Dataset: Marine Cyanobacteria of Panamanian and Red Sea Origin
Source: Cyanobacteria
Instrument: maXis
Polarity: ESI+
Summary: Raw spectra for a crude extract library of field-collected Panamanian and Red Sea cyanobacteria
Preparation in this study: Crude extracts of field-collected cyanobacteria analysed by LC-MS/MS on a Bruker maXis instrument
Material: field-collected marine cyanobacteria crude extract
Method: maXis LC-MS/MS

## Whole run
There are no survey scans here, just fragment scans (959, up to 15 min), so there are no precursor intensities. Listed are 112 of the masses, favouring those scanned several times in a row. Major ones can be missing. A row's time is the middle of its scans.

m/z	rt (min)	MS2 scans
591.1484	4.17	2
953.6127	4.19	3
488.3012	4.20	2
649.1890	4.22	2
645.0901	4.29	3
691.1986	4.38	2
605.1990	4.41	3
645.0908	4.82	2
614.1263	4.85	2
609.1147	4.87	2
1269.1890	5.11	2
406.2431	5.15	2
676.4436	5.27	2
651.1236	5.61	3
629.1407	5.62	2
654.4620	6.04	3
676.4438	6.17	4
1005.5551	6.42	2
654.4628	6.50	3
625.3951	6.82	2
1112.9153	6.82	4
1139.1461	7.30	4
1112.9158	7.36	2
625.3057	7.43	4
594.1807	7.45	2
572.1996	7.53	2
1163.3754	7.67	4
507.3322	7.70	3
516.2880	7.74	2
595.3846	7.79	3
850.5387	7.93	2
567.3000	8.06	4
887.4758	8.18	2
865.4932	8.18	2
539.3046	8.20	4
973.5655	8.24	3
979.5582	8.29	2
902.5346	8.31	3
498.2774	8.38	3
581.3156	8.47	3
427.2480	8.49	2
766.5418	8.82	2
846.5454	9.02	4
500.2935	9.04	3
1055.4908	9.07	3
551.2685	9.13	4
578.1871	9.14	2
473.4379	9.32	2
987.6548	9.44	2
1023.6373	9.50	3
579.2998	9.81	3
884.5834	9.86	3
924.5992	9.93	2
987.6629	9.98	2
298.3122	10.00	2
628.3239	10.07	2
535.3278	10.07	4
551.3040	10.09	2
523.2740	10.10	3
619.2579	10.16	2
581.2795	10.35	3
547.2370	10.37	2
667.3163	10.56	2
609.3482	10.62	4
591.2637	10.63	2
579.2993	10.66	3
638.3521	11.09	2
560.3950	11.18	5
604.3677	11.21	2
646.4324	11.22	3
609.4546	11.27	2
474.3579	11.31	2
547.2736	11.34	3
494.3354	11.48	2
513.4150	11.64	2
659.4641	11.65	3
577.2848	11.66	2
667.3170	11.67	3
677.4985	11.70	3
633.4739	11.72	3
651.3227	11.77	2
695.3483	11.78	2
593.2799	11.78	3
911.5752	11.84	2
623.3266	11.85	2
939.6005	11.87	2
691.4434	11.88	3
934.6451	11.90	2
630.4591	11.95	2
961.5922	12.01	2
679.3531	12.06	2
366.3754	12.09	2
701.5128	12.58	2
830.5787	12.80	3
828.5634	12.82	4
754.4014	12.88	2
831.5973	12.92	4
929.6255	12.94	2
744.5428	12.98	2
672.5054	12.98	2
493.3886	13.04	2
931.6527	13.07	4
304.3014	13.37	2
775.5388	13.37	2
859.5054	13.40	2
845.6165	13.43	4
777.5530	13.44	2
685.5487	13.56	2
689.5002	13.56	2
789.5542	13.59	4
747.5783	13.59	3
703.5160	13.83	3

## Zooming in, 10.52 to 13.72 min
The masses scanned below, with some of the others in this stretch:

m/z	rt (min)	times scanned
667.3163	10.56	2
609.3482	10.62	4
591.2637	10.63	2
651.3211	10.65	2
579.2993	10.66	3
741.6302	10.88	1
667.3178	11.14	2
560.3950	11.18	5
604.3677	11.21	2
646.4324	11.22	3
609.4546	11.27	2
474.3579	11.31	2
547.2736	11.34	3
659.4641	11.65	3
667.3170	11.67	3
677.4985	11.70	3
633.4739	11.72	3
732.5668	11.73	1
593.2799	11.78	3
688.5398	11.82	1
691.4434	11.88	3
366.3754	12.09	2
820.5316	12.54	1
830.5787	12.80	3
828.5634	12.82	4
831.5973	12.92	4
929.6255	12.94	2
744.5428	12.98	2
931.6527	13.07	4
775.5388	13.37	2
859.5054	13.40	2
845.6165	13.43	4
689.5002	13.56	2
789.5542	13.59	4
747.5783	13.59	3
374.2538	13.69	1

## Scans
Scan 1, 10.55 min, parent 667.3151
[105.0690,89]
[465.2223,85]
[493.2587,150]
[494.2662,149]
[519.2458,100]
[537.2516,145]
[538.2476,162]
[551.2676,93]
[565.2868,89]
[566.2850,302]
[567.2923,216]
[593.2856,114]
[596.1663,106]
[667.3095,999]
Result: Likely formula C38H42N4O7 ([M+H]+, ion C38H43N4O7+). A better scan would help confirm this.
Peak formulas, by exact mass: 105.0690: C8H9+ | 538.2476: C36H32N3O2+ | 551.2676: C33H35N4O4+ | 667.3095: C38H43N4O7+ (precursor)

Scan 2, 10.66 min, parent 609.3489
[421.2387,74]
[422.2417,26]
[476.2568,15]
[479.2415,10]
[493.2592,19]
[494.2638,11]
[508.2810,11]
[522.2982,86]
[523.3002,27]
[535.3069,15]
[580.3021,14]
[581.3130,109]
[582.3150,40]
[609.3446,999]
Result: Tentative composition C37H45N4O4+.
Structure candidates for C37H44N4O4 [M+H]+, most likely first: CCOC(=O)CCC1=C(C)c2cc3[nH]c(cc4[nH]c(cc5nc(cc1n2)C(CCC(=O)OCC)=C5C)c(C)c4CC)c(C)c3C (in silico) (7%) | CCOC(=O)CCC1=C(C)C2=NC1=CC1=NC(=CC3=NC(=CC4=NC(=C2)C(CC)=C4C)C=C3C)C(C)(C)C1CCC(=O)OCC (in silico) (4%) | CCOC(=O)CCC1=C(CCC(=O)OCC)c2cc3[nH]c(cc4cc(C)c(cc5nc(cc1n2)C(CC)=C5C)[nH]4)c(C)c3CC (4%) | other (85%)
Peak formulas, by exact mass: 508.2810: C34H38NO3+ | 522.2982: C35H40NO3+ loss of C2H5N3O | 535.3069: C34H39N4O2+ loss of C3H6O2 | 581.3130: C35H41N4O4+ loss of C2H4 | 609.3446: C37H45N4O4+ (precursor)

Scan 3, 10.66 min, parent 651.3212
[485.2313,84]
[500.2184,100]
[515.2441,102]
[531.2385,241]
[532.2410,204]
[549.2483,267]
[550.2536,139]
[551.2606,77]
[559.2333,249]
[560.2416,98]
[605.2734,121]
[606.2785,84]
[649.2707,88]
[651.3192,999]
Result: Likely formula C38H42N4O6 ([M+H]+, ion C38H43N4O6+). A better scan would help confirm this.
Peak formulas, by exact mass: 531.2385: C33H31N4O3+ | 549.2483: C33H33N4O4+ | 560.2416: C36H34NO5+ loss of C2H9N3O | 605.2734: C36H37N4O5+ loss of C2H6O | 651.3192: C38H43N4O6+ (precursor)

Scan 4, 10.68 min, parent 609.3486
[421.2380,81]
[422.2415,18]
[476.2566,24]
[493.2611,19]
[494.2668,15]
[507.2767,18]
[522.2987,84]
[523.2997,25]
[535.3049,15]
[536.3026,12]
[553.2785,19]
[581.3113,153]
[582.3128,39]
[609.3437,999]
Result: Tentative composition C37H45N4O4+.
Structure candidates for C37H44N4O4 [M+H]+, most likely first: CCOC(=O)CCC1=C(C)c2cc3[nH]c(cc4[nH]c(cc5nc(cc1n2)C(CCC(=O)OCC)=C5C)c(C)c4CC)c(C)c3C (in silico) (7%) | CCOC(=O)CCC1=C(C)C2=NC1=CC1=NC(=CC3=NC(=CC4=NC(=C2)C(CC)=C4C)C=C3C)C(C)(C)C1CCC(=O)OCC (in silico) (4%) | CCOC(=O)CCC1=C(CCC(=O)OCC)c2cc3[nH]c(cc4cc(C)c(cc5nc(cc1n2)C(CC)=C5C)[nH]4)c(C)c3CC (4%) | other (85%)
Peak formulas, by exact mass: 494.2668: C33H36NO3+ | 507.2767: C32H35N4O2+ | 522.2987: C35H40NO3+ loss of C2H5N3O | 535.3049: C34H39N4O2+ loss of C3H6O2 | 553.2785: C33H37N4O4+ loss of C4H8 | 581.3113: C35H41N4O4+ loss of C2H4 | 609.3437: C37H45N4O4+ (precursor)

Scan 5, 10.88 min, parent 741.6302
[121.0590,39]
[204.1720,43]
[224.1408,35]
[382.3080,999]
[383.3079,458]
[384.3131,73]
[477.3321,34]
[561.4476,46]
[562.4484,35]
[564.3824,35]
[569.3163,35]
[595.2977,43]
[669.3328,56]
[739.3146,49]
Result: The ion is C48H82N2NaO2+. This ion alone may not settle the call.
Peak formulas, by exact mass: 204.1720: C12H23NNa+

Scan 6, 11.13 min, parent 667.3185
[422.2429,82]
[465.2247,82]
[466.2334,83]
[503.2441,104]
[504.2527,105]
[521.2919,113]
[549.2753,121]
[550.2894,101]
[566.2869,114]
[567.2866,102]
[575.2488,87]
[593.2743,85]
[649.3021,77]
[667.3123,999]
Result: Likely formula C38H42N4O7 ([M+H]+, ion C38H43N4O7+). A better scan would help confirm this.
Structure candidates for C38H42N4O7 [M+H]+, most likely first: C=Cc1c(C)c2cc3nc(c4c5nc(cc6[nH]c(cc1[nH]2)c(C)c6CC)C(C)=C5C(=O)OC4(O)C(=O)OCC)C(CCC(=O)OCC)C3C (36%) | COC(=O)CCC1=C(C)C2=NC1=CC1=NC(=Cc3[nH]c(c(=C(C)O)c3C)=CC3=NC(=C2)C(CCC(=O)OC)=C3C)C(C)=C1CCC(=O)OC (5%) | CCOC(=O)CC(O)=c1c(C)c2[nH]c1=CC1=NC(=CC3=NC(=CC4=NC(=C2)C(C)=C4CCC(=O)OC)C(CCC(=O)OC)=C3C)C(C)=C1C (3%) | other (56%)
Peak formulas, by exact mass: 422.2429: C25H32N3O3+ | 593.2743: C35H37N4O5+ loss of C3H6O2 | 649.3021: C38H41N4O6+ loss of H2O | 667.3123: C38H43N4O7+ (precursor)

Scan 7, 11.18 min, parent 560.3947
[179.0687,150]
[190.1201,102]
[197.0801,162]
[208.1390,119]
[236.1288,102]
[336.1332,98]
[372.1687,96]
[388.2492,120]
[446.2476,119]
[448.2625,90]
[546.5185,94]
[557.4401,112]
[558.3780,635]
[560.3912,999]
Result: Tentative composition C31H55NNaO6+. A better scan would help confirm this.

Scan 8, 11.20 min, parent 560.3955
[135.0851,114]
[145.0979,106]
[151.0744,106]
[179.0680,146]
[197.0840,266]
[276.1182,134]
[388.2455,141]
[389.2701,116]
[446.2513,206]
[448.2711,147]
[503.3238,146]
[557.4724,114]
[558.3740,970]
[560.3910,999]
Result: Tentative composition C31H55NNaO6+. A better scan would help confirm this.
Peak formulas, by exact mass: 179.0680: C8H12NaO3+ | 276.1182: C13H19NNaO4+ | 388.2455: C21H35NNaO4+ | 446.2513: C23H37NNaO6+ | 448.2711: C23H39NNaO6+ | 560.3910: C31H55NNaO6+ (precursor)

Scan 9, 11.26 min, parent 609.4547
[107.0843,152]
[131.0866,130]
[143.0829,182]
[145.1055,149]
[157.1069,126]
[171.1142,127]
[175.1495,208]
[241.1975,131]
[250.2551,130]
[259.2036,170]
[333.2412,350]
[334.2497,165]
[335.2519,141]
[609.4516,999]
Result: Tentative composition C39H61O5+.
Peak formulas, by exact mass: 107.0843: C8H11+ | 131.0866: C10H11+ | 175.1495: C13H19+ | 241.1975: C18H25+ | 259.2036: C18H27O+ | 333.2412: C21H33O3+ | 609.4516: C39H61O5+ (precursor)

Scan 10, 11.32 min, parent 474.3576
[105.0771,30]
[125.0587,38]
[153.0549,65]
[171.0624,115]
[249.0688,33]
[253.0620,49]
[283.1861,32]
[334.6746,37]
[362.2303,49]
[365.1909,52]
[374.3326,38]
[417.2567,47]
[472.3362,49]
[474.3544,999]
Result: Tentative composition C29H48NO4+. A better scan would help confirm this.

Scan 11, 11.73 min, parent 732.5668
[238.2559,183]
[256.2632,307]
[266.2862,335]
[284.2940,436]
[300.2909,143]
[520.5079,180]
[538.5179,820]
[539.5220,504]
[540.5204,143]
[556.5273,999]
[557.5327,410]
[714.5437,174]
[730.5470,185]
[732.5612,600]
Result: Likely formula C40H77NO10 ([M+H]+, ion C40H78NO10+). Class: Sphingolipids.
Structure candidates for C40H77NO10 [M+H]+, most likely first: CCCCCCCCCCCCCCCC(O)C(COC1OC(C(=O)O)C(O)C(O)C1O)NC(=O)C(O)CCCCCCCCCCCCCC (in silico) (22%) | other (78%)
Peak formulas, by exact mass: 256.2632: C16H34NO+ | 266.2862: C18H36N+ | 284.2940: C18H38NO+ | 300.2909: C18H38NO2+ | 520.5079: C34H66NO2+ | 538.5179: C34H68NO3+ | 539.5220: C38H67O+ | 556.5273: C34H70NO4+ | 714.5437: C40H76NO9+ loss of H2O | 732.5612: C40H78NO10+ (precursor)

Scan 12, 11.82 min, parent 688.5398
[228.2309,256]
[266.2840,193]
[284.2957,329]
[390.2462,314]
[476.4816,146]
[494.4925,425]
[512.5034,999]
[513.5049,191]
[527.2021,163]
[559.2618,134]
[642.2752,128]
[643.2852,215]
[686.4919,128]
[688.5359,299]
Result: Tentative composition C38H74NO9+.
Structure candidates for C38H73NO9 [M+H]+, most likely first: alpha-glucuronyl ceramide, CCCCCCCCCCCCCCCC(O)C(COC1OC(C(=O)O)C(O)C(O)C1O)NC(=O)CCCCCCCCCCCCC (38%) | CCCCCCCCCCCCCCCC(=O)NC(COC1OC(C(=O)O)C(O)C(O)C1O)C(O)CCCCCCCCCCCCC (9%) | other (53%)
Peak formulas, by exact mass: 228.2309: C14H30NO+ | 266.2840: C18H36N+ | 284.2957: C18H38NO+ | 390.2462: C19H36NO7+ | 476.4816: C32H62NO+ | 494.4925: C32H64NO2+ | 512.5034: C32H66NO3+ | 688.5359: C38H74NO9+ (precursor)

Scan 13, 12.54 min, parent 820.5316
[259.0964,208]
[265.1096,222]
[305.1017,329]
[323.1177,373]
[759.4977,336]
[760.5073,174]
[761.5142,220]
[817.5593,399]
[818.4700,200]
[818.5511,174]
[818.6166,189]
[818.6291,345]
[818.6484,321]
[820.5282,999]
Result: Tentative composition C44H76NaO12+. The selected precursor is its M+1 isotope peak.

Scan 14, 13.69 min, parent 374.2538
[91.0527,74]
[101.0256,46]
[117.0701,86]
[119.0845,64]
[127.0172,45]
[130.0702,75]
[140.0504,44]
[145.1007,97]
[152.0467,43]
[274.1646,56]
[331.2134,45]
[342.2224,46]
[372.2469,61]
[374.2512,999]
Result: Tentative composition C23H36NOS+.
Structure candidates for C23H35NOS [M+H]+, most likely first: Curacin A, C=CCC(CCC(C)=CC=CCCC=CC1CSC(C2CC2C)=N1)OC (36%) | C=CCCC1=NC(C=CCCC=CC=C(C)CCC(CC=C)OC)CS1 (8%) | other (56%)
Peak formulas, by exact mass: 91.0527: C7H7+ | 117.0701: C9H9+ | 119.0845: C9H11+ | 130.0702: C6H12NS+ | 140.0504: C10H6N+ | 145.1007: C11H13+ | 274.1646: C17H24NS+ | 342.2224: C22H32NS+ loss of CH4O

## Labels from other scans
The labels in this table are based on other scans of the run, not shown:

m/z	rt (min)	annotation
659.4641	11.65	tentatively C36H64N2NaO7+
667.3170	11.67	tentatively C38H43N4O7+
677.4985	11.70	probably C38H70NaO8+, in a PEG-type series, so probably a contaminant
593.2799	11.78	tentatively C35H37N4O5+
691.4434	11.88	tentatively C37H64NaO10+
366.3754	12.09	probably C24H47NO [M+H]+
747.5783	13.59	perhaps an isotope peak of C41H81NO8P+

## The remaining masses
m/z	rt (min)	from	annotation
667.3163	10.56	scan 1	probably C38H42N4O7 [M+H]+
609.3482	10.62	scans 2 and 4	tentatively C37H45N4O4+
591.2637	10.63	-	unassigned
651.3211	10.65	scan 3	probably C38H42N4O6 [M+H]+
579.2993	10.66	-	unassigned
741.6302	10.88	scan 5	probably C48H82N2NaO2+
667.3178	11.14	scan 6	probably C38H42N4O7 [M+H]+
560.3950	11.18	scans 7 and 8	tentatively C31H55NNaO6+
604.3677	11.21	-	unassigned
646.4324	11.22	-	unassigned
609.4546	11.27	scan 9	tentatively C39H61O5+
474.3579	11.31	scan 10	tentatively C29H48NO4+
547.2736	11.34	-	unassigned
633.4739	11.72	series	likely a PEG-type polymer or detergent, in a series 44.026 Da apart in neutral mass
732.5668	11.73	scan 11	probably C40H77NO10 [M+H]+
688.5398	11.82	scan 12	tentatively C38H74NO9+
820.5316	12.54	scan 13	perhaps an isotope peak of C44H76NaO12+
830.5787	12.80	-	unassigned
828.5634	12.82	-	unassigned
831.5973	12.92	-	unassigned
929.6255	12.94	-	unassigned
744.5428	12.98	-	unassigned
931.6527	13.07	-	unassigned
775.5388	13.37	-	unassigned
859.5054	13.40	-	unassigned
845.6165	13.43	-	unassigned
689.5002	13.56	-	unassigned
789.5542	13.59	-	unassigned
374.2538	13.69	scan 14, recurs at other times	tentatively C23H36NOS+ (perhaps background, or a peak's tail)